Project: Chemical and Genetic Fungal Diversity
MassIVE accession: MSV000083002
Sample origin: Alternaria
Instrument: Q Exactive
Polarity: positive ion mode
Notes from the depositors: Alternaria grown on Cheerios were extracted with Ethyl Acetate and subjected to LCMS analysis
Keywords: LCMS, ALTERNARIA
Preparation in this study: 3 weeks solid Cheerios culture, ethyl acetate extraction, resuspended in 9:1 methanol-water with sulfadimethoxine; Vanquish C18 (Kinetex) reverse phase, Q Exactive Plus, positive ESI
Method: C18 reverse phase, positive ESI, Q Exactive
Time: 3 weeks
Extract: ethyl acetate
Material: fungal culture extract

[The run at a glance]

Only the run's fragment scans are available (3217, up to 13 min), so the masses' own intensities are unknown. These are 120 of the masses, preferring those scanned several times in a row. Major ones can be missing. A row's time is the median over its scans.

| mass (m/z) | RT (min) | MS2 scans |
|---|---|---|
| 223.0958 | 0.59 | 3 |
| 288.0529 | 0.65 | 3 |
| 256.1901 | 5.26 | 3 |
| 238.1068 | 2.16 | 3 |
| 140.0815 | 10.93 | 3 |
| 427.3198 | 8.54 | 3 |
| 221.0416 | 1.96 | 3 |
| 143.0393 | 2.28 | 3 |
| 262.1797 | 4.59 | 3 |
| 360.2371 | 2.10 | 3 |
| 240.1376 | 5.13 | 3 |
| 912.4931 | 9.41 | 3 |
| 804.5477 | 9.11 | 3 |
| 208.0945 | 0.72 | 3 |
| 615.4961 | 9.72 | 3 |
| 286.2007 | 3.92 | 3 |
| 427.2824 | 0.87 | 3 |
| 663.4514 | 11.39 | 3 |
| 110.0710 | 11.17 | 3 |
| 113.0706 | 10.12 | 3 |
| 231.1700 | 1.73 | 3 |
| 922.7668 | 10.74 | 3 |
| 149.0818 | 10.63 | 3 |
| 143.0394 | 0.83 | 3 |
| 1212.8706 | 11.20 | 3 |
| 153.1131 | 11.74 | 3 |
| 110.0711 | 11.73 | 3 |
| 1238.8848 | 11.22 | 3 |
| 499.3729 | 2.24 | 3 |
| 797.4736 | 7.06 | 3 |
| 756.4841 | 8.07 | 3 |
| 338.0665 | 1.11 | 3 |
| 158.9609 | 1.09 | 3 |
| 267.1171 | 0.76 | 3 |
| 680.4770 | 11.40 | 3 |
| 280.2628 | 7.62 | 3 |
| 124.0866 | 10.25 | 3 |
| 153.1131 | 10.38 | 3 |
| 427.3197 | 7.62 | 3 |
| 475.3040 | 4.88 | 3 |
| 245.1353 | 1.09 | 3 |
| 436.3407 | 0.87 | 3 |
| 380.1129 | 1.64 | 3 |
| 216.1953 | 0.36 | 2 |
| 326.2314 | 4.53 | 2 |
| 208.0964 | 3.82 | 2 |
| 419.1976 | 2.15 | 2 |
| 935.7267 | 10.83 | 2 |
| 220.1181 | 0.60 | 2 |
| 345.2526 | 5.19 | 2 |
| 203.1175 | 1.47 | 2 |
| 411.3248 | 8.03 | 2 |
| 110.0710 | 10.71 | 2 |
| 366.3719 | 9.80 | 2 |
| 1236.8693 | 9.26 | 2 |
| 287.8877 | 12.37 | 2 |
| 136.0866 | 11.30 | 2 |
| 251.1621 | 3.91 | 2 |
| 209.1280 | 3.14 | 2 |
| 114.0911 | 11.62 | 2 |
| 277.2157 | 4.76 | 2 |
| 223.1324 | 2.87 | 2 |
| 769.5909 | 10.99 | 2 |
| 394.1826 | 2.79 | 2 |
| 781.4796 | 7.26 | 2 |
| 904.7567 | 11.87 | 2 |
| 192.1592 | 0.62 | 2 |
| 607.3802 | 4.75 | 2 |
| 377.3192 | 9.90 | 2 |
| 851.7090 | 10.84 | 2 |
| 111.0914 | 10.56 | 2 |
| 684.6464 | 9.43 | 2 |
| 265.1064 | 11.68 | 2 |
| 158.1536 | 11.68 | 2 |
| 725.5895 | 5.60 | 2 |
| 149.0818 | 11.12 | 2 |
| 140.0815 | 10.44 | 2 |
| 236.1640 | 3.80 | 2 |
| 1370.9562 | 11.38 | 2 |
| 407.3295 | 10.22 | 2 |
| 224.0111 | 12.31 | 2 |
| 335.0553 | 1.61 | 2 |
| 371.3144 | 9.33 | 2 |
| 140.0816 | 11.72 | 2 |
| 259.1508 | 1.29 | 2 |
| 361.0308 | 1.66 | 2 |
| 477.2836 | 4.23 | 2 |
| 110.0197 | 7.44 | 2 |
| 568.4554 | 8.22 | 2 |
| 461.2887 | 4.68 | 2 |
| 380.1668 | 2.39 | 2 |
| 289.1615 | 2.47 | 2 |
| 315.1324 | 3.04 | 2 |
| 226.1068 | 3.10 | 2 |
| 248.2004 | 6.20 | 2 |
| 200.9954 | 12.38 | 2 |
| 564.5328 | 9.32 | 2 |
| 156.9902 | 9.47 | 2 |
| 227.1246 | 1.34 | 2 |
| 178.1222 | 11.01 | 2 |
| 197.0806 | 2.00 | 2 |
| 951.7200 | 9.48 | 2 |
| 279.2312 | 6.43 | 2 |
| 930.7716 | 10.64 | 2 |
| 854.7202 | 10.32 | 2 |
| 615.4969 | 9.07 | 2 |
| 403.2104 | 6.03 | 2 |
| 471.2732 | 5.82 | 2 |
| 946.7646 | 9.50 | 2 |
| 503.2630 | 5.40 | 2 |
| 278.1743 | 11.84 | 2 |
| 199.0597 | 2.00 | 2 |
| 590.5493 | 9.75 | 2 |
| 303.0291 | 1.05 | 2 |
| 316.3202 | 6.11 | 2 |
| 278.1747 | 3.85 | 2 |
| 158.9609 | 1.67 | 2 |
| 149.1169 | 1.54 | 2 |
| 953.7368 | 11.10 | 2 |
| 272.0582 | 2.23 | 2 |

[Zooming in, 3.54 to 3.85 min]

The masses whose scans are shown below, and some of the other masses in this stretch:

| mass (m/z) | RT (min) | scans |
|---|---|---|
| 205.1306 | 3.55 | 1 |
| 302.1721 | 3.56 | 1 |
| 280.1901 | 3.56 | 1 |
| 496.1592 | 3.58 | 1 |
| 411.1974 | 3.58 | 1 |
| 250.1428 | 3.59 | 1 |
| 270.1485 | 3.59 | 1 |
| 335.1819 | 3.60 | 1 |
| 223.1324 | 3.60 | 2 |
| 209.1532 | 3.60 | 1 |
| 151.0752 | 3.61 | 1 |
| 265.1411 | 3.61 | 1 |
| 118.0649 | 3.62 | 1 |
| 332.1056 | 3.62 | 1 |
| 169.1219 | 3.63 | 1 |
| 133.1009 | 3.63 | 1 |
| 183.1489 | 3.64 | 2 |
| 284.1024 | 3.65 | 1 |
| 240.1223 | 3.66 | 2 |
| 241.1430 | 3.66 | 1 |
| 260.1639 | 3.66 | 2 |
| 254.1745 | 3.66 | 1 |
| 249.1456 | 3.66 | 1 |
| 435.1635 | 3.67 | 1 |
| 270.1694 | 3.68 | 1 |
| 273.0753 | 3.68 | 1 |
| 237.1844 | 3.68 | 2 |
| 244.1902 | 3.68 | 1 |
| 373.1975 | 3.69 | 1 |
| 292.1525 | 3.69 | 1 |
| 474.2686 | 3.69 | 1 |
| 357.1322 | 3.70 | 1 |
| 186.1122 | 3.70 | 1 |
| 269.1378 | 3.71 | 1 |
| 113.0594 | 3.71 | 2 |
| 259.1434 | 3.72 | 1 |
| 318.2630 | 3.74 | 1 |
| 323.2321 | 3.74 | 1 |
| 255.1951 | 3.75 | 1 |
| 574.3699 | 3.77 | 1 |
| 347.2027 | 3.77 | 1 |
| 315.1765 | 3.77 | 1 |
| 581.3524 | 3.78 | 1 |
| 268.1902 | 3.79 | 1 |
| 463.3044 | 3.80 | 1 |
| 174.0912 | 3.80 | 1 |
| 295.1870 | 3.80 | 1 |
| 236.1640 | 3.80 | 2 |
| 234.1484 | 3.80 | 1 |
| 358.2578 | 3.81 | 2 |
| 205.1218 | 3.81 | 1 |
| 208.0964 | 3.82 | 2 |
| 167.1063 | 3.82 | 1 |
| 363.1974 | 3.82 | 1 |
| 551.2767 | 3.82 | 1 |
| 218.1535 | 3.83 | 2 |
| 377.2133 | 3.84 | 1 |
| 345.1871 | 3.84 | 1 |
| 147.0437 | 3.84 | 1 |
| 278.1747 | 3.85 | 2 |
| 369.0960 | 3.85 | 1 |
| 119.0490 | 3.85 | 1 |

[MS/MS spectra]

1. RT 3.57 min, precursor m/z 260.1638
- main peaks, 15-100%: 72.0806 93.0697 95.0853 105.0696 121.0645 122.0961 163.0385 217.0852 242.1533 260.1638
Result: C16H22NO2+; most likely C16H21NO2 as [M+H]+. No structure assigned.
Peaks: 72.0806 = C4H10N+; 93.0697 = C7H9+; 95.0853 = C7H11+; 105.0696 = C8H9+; 121.0645 = C8H9O+; 122.0961 = C8H12N+; 242.1533 = C16H20NO+ (H2O lost); 260.1638 = precursor

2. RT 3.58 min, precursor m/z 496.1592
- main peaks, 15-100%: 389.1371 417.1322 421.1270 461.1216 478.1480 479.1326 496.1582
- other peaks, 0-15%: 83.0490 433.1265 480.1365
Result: The ion is C26H26NO9+.
Peaks: 83.0490 = C5H7O+; 389.1371 = C24H21O5+; 417.1322 = C25H21O6+ (CH5NO3 lost); 421.1270 = C24H21O7+ (C2H5NO2 lost); 433.1265 = C25H21O7+ (CH5NO2 lost); 461.1216 = C26H21O8+ (H2O + NH3 lost); 478.1480 = C26H24NO8+ (H2O lost); 479.1326 = C26H23O9+ (NH3 lost); 496.1582 = precursor

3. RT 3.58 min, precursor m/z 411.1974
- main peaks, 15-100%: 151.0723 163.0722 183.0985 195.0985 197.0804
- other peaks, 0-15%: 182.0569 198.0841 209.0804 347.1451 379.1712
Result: C19H32NaO8+; most likely C19H32O8 as [M+Na]+. No structure assigned. This scan alone may not settle the call.
Peaks: 151.0723 = C7H12NaO2+; 163.0722 = C8H12NaO2+; 183.0985 = C8H16NaO3+; 195.0985 = C9H16NaO3+; 197.0804 = C10H13O4+; 379.1712 = C18H28NaO7+ (CH4O lost)

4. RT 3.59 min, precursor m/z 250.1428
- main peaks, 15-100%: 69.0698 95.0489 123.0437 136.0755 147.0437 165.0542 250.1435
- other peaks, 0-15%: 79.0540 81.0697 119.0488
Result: The ion is C14H20NO3+. Class: Carboxylic acids and derivatives.
Peaks: 69.0698 = C5H9+; 79.0540 = C6H7+; 81.0697 = C6H9+; 95.0489 = C6H7O+; 119.0488 = C8H7O+; 123.0437 = C7H7O2+; 136.0755 = C8H10NO+; 147.0437 = C9H7O2+; 165.0542 = C9H9O3+ (C5H11N lost); 250.1435 = precursor

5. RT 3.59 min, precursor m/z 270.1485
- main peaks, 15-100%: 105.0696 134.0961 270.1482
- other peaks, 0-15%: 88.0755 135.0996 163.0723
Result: C17H20NO2+; most likely C17H19NO2 as [M+H]+. No structure assigned.
Ranked candidates for C17H19NO2 [M+H]+: 0.26 4-[2-(3-phenylprop-2-enylamino)ethyl]benzene-1,2-diol, Oc1ccc(CCNCC=Cc2ccccc2)cc1O; 0.08 3-phenyl-2-(2-phenylethylamino)propanoic acid, O=C(O)C(Cc1ccccc1)NCCc1ccccc1; 0.07 2-phenyl-3-(2-phenylethylamino)propanoic acid, O=C(O)C(CNCCc1ccccc1)c1ccccc1; 0.59 none of these
Peaks: 105.0696 = C8H9+; 134.0961 = C9H12N+; 270.1482 = precursor

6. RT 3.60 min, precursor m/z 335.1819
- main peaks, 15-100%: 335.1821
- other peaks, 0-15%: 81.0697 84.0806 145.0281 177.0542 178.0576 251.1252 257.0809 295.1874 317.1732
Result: Small ions: 84.0806 C5H10N+, 81.0697 C6H9+. Often a marker: 84.0806 (lysine or pipecolate immonium); isomers are possible.

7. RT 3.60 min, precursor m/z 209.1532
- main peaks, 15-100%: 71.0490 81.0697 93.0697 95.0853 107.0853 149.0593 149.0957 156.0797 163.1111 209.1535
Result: The ion is C13H21O2+.
Ranked candidates for C13H20O2 [M+H]+: 0.33 CC(=O)C=CC12OC1(C)CCCC2(C)C; 0.14 2,6-dimethoxy-1-methyl-1,2,3,4,5,8-hexahydronaphthalene, COC1=CCC2=C(CCC(OC)C2C)C1; 0.10 CC1CC=C2C(C)(C)CC(=O)CC2(C)O1; 0.43 none of these
Peaks: 71.0490 = C4H7O+; 81.0697 = C6H9+; 93.0697 = C7H9+; 95.0853 = C7H11+; 107.0853 = C8H11+; 149.0957 = C10H13O+ (C3H8O lost); 163.1111 = C11H15O+ (C2H6O lost); 209.1535 = precursor

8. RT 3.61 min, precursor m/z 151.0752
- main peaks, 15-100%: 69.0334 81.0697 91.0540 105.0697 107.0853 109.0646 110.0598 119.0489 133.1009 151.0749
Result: The ion is C9H11O2+. Possibly formed in the source.
Peaks: 69.0334 = C4H5O+ (C5H6O lost); 81.0697 = C6H9+ (C3H2O2 lost); 91.0540 = C7H7+ (C2H4O2 lost); 105.0697 = C8H9+ (CH2O2 lost); 107.0853 = C8H11+ (CO2 lost); 109.0646 = C7H9O+ (C2H2O lost); 119.0489 = C8H7O+ (CH4O lost); 151.0749 = precursor

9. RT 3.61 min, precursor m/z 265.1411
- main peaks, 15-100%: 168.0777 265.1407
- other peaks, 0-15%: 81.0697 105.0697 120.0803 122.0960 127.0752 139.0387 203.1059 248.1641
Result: Small ions: 127.0752 C7H11O2+, 122.0960 C8H12N+, 120.0803 C8H10N+, 81.0697 C6H9+. Often a marker: 120.0803 (phenylalanine immonium); isomers are possible.

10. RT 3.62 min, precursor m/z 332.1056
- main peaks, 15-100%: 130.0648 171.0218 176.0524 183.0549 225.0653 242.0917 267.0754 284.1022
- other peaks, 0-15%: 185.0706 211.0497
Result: C16H18N3O3S+; most likely C16H17N3O3S as [M+H]+. No structure assigned. Class: Indoles and derivatives.
Ranked candidates for C16H17N3O3S [M+H]+: 0.11 CSC1(Cc2c[nH]c3ccccc23)NC(=O)C(C(C)=O)NC1=O (in silico); 0.05 CSC1(CO)C(=O)NC(=Cc2c[nH]c3ccccc23)C(=O)N1C; 0.84 none of these
Peaks: 130.0648 = C9H8N+; 176.0524 = C10H10NS+; 183.0549 = C11H7N2O+; 185.0706 = C11H9N2O+; 211.0497 = C12H7N2O2+; 225.0653 = C13H9N2O2+; 242.0917 = C13H12N3O2+ (C3H6OS lost); 267.0754 = C15H11N2O3+; 284.1022 = C15H14N3O3+ (CH4S lost)

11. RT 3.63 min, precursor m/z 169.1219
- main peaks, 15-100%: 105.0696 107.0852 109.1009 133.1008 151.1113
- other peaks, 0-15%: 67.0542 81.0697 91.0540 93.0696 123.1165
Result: The ion is C10H17O2+. Class: Lactones.
Peaks: 67.0542 = C5H7+; 81.0697 = C6H9+ (C4H8O2 lost); 91.0540 = C7H7+; 93.0696 = C7H9+ (C3H8O2 lost); 105.0696 = C8H9+; 107.0852 = C8H11+ (C2H6O2 lost); 109.1009 = C8H13+ (C2H4O2 lost); 123.1165 = C9H15+ (CH2O2 lost); 133.1008 = C10H13+ (2 H2O lost); 151.1113 = C10H15O+ (H2O lost)

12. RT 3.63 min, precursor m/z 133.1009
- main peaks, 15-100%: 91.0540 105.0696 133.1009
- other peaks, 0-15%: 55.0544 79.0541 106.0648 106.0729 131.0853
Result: The ion is C10H13+.
Peaks: 79.0541 = C6H7+ (C4H6 lost); 91.0540 = C7H7+ (C3H6 lost); 105.0696 = C8H9+ (C2H4 lost); 133.1009 = precursor

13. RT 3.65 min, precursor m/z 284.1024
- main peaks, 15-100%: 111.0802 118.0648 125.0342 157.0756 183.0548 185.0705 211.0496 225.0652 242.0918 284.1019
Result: The ion is C15H14N3O3+.
Peaks: 118.0648 = C8H8N+; 125.0342 = C5H5N2O2+; 157.0756 = C10H9N2+; 183.0548 = C11H7N2O+; 185.0705 = C11H9N2O+ (C4H5NO2 lost); 211.0496 = C12H7N2O2+ (C3H7NO lost); 225.0652 = C13H9N2O2+ (C2H5NO lost); 242.0918 = C13H12N3O2+ (C2H2O lost); 284.1019 = precursor

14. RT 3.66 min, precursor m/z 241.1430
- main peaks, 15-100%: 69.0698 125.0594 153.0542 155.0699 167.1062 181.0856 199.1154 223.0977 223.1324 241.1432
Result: C13H21O4+; most likely C13H20O4 as [M+H]+. No structure assigned.
Peaks: 69.0698 = C5H9+; 125.0594 = C7H9O2+; 153.0542 = C8H9O3+ (C5H12O lost); 155.0699 = C8H11O3+ (C5H10O lost); 167.1062 = C10H15O2+ (C3H6O2 lost); 181.0856 = C10H13O3+ (C3H8O lost); 223.1324 = C13H19O3+ (H2O lost); 241.1432 = precursor

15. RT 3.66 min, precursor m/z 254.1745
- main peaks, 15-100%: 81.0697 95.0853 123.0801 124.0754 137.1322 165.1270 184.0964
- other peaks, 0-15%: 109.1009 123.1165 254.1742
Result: The ion is C14H24NO3+.
Peaks: 81.0697 = C6H9+; 95.0853 = C7H11+; 109.1009 = C8H13+; 123.0801 = C8H11O+; 123.1165 = C9H15+; 124.0754 = C7H10NO+; 137.1322 = C10H17+; 165.1270 = C11H17O+ (C3H7NO2 lost); 184.0964 = C9H14NO3+ (C5H10 lost); 254.1742 = precursor

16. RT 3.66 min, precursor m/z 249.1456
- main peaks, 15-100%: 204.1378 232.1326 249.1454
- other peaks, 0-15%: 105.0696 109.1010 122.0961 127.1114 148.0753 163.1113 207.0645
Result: The ion is C13H22NaO3+. This ion alone may not settle the call.

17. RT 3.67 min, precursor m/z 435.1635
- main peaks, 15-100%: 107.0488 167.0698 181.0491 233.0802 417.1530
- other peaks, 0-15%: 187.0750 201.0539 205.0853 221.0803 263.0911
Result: C22H27O9+; most likely C22H26O9 as [M+H]+. No structure assigned. Class: Furanoid lignans.
Ranked candidates for C22H26O9 [M+H]+: 0.45 Ciwujiatone, COc1cc(C(=O)C2COC(c3cc(OC)c(O)c(OC)c3)C2CO)cc(OC)c1O; 0.03 COc1cc(C2OCC3C2COC3(O)c2cc(OC)c(O)c(OC)c2)cc(OC)c1O (in silico); 0.52 none of these
Peaks: 107.0488 = C7H7O+; 167.0698 = C9H11O3+; 181.0491 = C9H9O4+; 187.0750 = C12H11O2+; 201.0539 = C12H9O3+; 205.0853 = C12H13O3+; 221.0803 = C12H13O4+; 233.0802 = C13H13O4+; 263.0911 = C14H15O5+; 417.1530 = C22H25O8+ (H2O lost)

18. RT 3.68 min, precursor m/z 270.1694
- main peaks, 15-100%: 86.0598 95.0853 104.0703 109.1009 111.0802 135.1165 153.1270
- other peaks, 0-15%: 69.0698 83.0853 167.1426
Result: The ion is C14H24NO4+.
Peaks: 69.0698 = C5H9+; 83.0853 = C6H11+; 86.0598 = C4H8NO+; 95.0853 = C7H11+; 104.0703 = C4H10NO2+; 109.1009 = C8H13+; 111.0802 = C7H11O+; 135.1165 = C10H15+; 153.1270 = C10H17O+; 167.1426 = C11H19O+

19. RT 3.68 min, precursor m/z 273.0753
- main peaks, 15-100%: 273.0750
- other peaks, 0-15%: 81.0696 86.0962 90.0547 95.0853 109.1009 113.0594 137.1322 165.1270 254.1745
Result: Small ions: 90.0547 C3H8NO2+, 86.0962 C5H12N+. Often a marker: 86.0962 (leucine or isoleucine immonium); isomers are possible.

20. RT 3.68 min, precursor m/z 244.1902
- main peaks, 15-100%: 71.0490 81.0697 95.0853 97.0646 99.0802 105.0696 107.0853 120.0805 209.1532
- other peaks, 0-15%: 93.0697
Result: The ion is C13H26NO3+.
Peaks: 71.0490 = C4H7O+; 81.0697 = C6H9+; 93.0697 = C7H9+; 95.0853 = C7H11+; 97.0646 = C6H9O+; 99.0802 = C6H11O+; 105.0696 = C8H9+; 107.0853 = C8H11+; 209.1532 = C13H21O2+ (H2O + NH3 lost)

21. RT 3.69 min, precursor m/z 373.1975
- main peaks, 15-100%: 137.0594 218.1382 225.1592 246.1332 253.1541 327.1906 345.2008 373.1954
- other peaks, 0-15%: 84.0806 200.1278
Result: C17H29N2O7+; most likely C17H28N2O7 as [M+H]+. No structure assigned.
Peaks: 84.0806 = C5H10N+; 137.0594 = C8H9O2+; 200.1278 = C10H18NO3+; 218.1382 = C10H20NO4+; 225.1592 = C12H21N2O2+; 246.1332 = C11H20NO5+; 253.1541 = C13H21N2O3+; 327.1906 = C16H27N2O5+ (CH2O2 lost); 345.2008 = C16H29N2O6+ (CO lost); 373.1954 = precursor

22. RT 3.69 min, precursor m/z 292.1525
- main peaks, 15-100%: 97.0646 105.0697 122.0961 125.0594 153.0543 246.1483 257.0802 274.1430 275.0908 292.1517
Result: Mass differences fit H2O to 274.1430, CH2O2 to 246.1483. Small ions: 153.0543 C8H9O3+, 125.0594 C7H9O2+, 122.0961 C8H12N+, 105.0697 C8H9+, 97.0646 C6H9O+.

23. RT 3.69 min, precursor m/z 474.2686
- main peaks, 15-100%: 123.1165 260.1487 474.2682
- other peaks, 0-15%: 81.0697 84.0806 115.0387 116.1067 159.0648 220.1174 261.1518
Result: C23H40NO9+; most likely C23H39NO9 as [M+H]+. No structure assigned. Class: Carboxylic acids and derivatives.
Ranked candidates for C23H39NO9 [M+H]+: 0.22 COC(=O)CCC(=O)OCCOCCN1C(C)(C)CC(OC(=O)CCC(=O)OC)CC1(C)C (in silico); 0.78 none of these
Peaks: 81.0697 = C6H9+; 84.0806 = C5H10N+; 115.0387 = C5H7O3+; 116.1067 = C6H14NO+; 123.1165 = C9H15+; 159.0648 = C7H11O4+; 220.1174 = C9H18NO5+; 260.1487 = C12H22NO5+; 474.2682 = precursor

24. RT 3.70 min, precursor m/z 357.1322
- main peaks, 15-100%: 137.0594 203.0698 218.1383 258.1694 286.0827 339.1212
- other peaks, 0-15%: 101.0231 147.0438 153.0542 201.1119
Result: C20H21O6+; most likely C20H20O6 as [M+H]+. No structure assigned.
Ranked candidates for C20H20O6 [M+H]+: 0.33 Pluviatilol, COc1cc(C2OCC3C(c4ccc5c(c4)OCO5)OCC23)ccc1O; 0.06 Balanophonin, COc1cc(C2Oc3c(OC)cc(C=CC=O)cc3C2CO)ccc1O; 0.06 COc1cc(C2Oc3c(OC)ccc(C=CC=O)c3C2CO)ccc1O; 0.55 none of these
Peaks: 101.0231 = C4H5O3+; 137.0594 = C8H9O2+; 147.0438 = C9H7O2+; 153.0542 = C8H9O3+; 203.0698 = C12H11O3+; 286.0827 = C16H14O5+•; 339.1212 = C20H19O5+ (H2O lost)

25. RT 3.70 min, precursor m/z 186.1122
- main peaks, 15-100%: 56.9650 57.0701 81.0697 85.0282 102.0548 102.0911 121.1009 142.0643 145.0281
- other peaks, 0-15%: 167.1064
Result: C9H16NO3+; most likely C9H15NO3 as [M+H]+. No structure assigned.
Peaks: 57.0701 = C4H9+; 81.0697 = C6H9+; 85.0282 = C4H5O2+; 102.0548 = C4H8NO2+ (C5H8O lost); 102.0911 = C5H12NO+ (C4H4O2 lost)

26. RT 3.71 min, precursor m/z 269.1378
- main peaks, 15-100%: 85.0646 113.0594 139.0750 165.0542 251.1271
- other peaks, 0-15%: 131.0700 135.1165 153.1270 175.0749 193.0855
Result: The ion is C14H21O5+. Class: Organooxygen compounds.
Peaks: 85.0646 = C5H9O+; 113.0594 = C6H9O2+; 131.0700 = C6H11O3+; 135.1165 = C10H15+; 139.0750 = C8H11O2+; 153.1270 = C10H17O+; 165.0542 = C9H9O3+; 175.0749 = C11H11O2+; 193.0855 = C11H13O3+ (C3H8O2 lost); 251.1271 = C14H19O4+ (H2O lost)

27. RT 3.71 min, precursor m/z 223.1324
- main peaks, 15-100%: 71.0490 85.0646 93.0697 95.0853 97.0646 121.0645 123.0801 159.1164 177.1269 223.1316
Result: Appears at about the same time as scan 14, and together they fit one molecule, C13H20O4, as [M+H]+ there and [M+H-H2O]+ here. The ion is then C13H19O3+.
Peaks: 71.0490 = C4H7O+; 85.0646 = C5H9O+; 93.0697 = C7H9+; 95.0853 = C7H11+; 97.0646 = C6H9O+; 121.0645 = C8H9O+; 123.0801 = C8H11O+; 159.1164 = C12H15+ (CH2O2 + H2O lost); 177.1269 = C12H17O+ (CH2O2 lost); 223.1316 = precursor

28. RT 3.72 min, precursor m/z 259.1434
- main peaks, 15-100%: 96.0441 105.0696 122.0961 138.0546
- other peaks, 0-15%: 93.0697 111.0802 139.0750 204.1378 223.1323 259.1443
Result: C15H19N2O2+; most likely C15H18N2O2 as [M+H]+. No structure assigned.
Peaks: 93.0697 = C7H9+; 96.0441 = C5H6NO+; 105.0696 = C8H9+; 111.0802 = C7H11O+; 122.0961 = C8H12N+; 138.0546 = C7H8NO2+; 139.0750 = C8H11O2+; 204.1378 = C13H18NO+ (C2HNO lost); 259.1443 = precursor

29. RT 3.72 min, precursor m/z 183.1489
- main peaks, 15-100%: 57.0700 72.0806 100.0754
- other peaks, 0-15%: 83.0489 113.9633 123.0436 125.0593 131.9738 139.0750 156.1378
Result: The ion is C10H19N2O+.
Peaks: 57.0700 = C4H9+; 72.0806 = C4H10N+; 83.0489 = C5H7O+; 100.0754 = C5H10NO+ (C5H9N lost); 156.1378 = C9H18NO+ (HCN lost)

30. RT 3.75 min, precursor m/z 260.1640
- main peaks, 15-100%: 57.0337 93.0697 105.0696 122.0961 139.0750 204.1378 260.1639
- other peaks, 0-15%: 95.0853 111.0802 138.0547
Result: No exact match. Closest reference: FA 9:2;O amide of phenethylamine ([M+H]+ 274.1802), shifted by -14.0157 (-CH2). (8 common, 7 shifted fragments) Ion C16H22NO2+, neutral C16H21NO2. Probably one CH2 fewer (demethylated form or lower homolog); the site is not known. Treat the relationship as a lead only.
Peaks: 57.0337 = C3H5O+; 93.0697 = C7H9+; 95.0853 = C7H11+; 105.0696 = C8H9+; 111.0802 = C7H11O+; 122.0961 = C8H12N+; 139.0750 = C8H11O2+; 204.1378 = C13H18NO+ (C3H4O lost); 260.1639 = precursor

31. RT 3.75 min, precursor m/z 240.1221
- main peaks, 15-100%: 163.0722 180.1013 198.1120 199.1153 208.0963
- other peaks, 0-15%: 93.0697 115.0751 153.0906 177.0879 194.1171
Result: C12H18NO4+; most likely C12H17NO4 as [M+H]+. No structure assigned.
Peaks: 93.0697 = C7H9+; 115.0751 = C6H11O2+; 153.0906 = C9H13O2+ (C3H5NO2 lost); 180.1013 = C10H14NO2+ (C2H4O2 lost); 194.1171 = C11H16NO2+ (CH2O2 lost); 198.1120 = C10H16NO3+ (C2H2O lost); 208.0963 = C11H14NO3+ (CH4O lost)

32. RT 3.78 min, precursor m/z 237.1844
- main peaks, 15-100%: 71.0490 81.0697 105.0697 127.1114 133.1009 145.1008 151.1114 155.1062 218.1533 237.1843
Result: The ion is C15H25O2+.
Peaks: 71.0490 = C4H7O+; 81.0697 = C6H9+; 105.0697 = C8H9+; 127.1114 = C8H15O+; 133.1009 = C10H13+; 151.1114 = C10H15O+ (C5H10O lost); 155.1062 = C9H15O2+ (C6H10 lost); 237.1843 = precursor

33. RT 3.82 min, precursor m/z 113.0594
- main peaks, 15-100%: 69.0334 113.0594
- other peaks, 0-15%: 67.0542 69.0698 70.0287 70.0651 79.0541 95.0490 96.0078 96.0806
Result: The ion is C6H9O2+.
Ranked candidates for C6H10O3 [M+H-H2O]+: 0.39 (Hydroxyethyl)methacrylate, C=C(C)C(=O)OCCO; 0.61 none of these
Peaks: 67.0542 = C5H7+ (CH2O2 lost); 69.0334 = C4H5O+ (C2H4O lost); 69.0698 = C5H9+ (CO2 lost); 95.0490 = C6H7O+ (H2O lost); 113.0594 = precursor

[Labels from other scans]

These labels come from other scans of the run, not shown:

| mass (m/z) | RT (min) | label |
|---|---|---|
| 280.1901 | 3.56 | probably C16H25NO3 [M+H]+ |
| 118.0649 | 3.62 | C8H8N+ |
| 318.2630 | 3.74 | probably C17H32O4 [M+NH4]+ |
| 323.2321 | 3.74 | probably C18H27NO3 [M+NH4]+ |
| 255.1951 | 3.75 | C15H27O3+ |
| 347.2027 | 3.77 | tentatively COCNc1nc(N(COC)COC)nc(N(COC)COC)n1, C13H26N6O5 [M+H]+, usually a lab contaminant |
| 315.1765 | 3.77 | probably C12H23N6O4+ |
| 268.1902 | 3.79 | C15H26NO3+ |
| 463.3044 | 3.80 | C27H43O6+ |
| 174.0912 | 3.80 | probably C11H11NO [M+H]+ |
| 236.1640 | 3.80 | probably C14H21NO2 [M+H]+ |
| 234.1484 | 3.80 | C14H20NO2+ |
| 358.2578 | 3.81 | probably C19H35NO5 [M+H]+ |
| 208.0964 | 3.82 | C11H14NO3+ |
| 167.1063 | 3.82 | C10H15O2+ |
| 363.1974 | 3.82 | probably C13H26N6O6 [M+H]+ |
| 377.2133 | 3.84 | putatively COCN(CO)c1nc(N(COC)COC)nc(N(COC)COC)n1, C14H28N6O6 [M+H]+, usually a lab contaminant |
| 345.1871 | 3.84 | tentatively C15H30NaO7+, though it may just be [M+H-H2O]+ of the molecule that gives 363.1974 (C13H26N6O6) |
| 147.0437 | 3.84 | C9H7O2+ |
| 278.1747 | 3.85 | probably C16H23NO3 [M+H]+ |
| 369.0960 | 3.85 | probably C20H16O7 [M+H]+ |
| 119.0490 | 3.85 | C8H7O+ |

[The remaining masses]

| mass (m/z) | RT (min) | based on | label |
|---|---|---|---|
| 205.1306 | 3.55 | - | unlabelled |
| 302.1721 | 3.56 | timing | probably [M+Na]+ of the molecule that gives 280.1901 (C16H25NO3) |
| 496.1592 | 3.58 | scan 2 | C26H26NO9+ |
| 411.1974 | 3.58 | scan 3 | probably C19H32O8 [M+Na]+ |
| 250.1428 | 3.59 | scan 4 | C14H20NO3+ |
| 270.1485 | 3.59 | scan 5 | probably C17H19NO2 [M+H]+ |
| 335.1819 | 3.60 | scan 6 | unlabelled |
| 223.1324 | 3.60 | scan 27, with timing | probably [M+H-H2O]+ of the molecule that gives 241.1430 (C13H20O4) |
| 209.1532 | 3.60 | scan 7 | C13H21O2+ |
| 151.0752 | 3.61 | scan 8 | C9H11O2+ |
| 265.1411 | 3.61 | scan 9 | unlabelled |
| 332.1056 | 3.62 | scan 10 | probably C16H17N3O3S [M+H]+ |
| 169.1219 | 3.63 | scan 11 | C10H17O2+ |
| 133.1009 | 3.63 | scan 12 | C10H13+ |
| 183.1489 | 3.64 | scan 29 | C10H19N2O+ |
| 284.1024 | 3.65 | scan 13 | C15H14N3O3+ |
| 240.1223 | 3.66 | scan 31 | probably C12H17NO4 [M+H]+ |
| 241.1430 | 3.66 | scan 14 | probably C13H20O4 [M+H]+ |
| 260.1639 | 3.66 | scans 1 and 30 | probably C16H21NO2 [M+H]+ |
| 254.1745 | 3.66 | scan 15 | C14H24NO3+ |
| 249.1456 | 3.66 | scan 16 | probably C13H22NaO3+ |
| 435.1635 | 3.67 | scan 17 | probably C22H26O9 [M+H]+ |
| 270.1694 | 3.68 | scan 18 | C14H24NO4+ |
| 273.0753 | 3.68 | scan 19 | unlabelled |
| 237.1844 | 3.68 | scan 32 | C15H25O2+ |
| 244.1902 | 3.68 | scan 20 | C13H26NO3+ |
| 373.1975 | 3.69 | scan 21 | probably C17H28N2O7 [M+H]+ |
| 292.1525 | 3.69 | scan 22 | unlabelled |
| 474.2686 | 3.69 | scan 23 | probably C23H39NO9 [M+H]+ |
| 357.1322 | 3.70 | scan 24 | probably C20H20O6 [M+H]+ |
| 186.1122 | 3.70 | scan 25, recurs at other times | probably C9H15NO3 [M+H]+ (perhaps background, or a peak's tail) |
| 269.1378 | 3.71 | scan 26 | C14H21O5+ |
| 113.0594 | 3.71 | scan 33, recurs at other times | C6H9O2+ (perhaps background, or a peak's tail) |
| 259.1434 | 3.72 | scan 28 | probably C15H18N2O2 [M+H]+ |
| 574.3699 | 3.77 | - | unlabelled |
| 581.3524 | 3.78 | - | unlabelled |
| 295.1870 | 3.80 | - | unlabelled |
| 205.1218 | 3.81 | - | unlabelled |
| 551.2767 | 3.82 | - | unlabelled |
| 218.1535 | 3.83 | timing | probably [M+H-H2O]+ of the molecule that gives 236.1640 (C14H21NO2) |

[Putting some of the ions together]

- At 3.56 min, 2 masses probably come from one molecule, C16H25NO3: 280.1901 [M+H]+ and 302.1721 [M+Na]+.
- At 3.66 min, 2 masses probably come from one molecule, C13H20O4: 241.1430 [M+H]+ and 223.1324 [M+H-H2O]+.
- At 3.80 min, 2 masses probably come from one molecule, C14H21NO2: 236.1640 [M+H]+ and 218.1535 [M+H-H2O]+.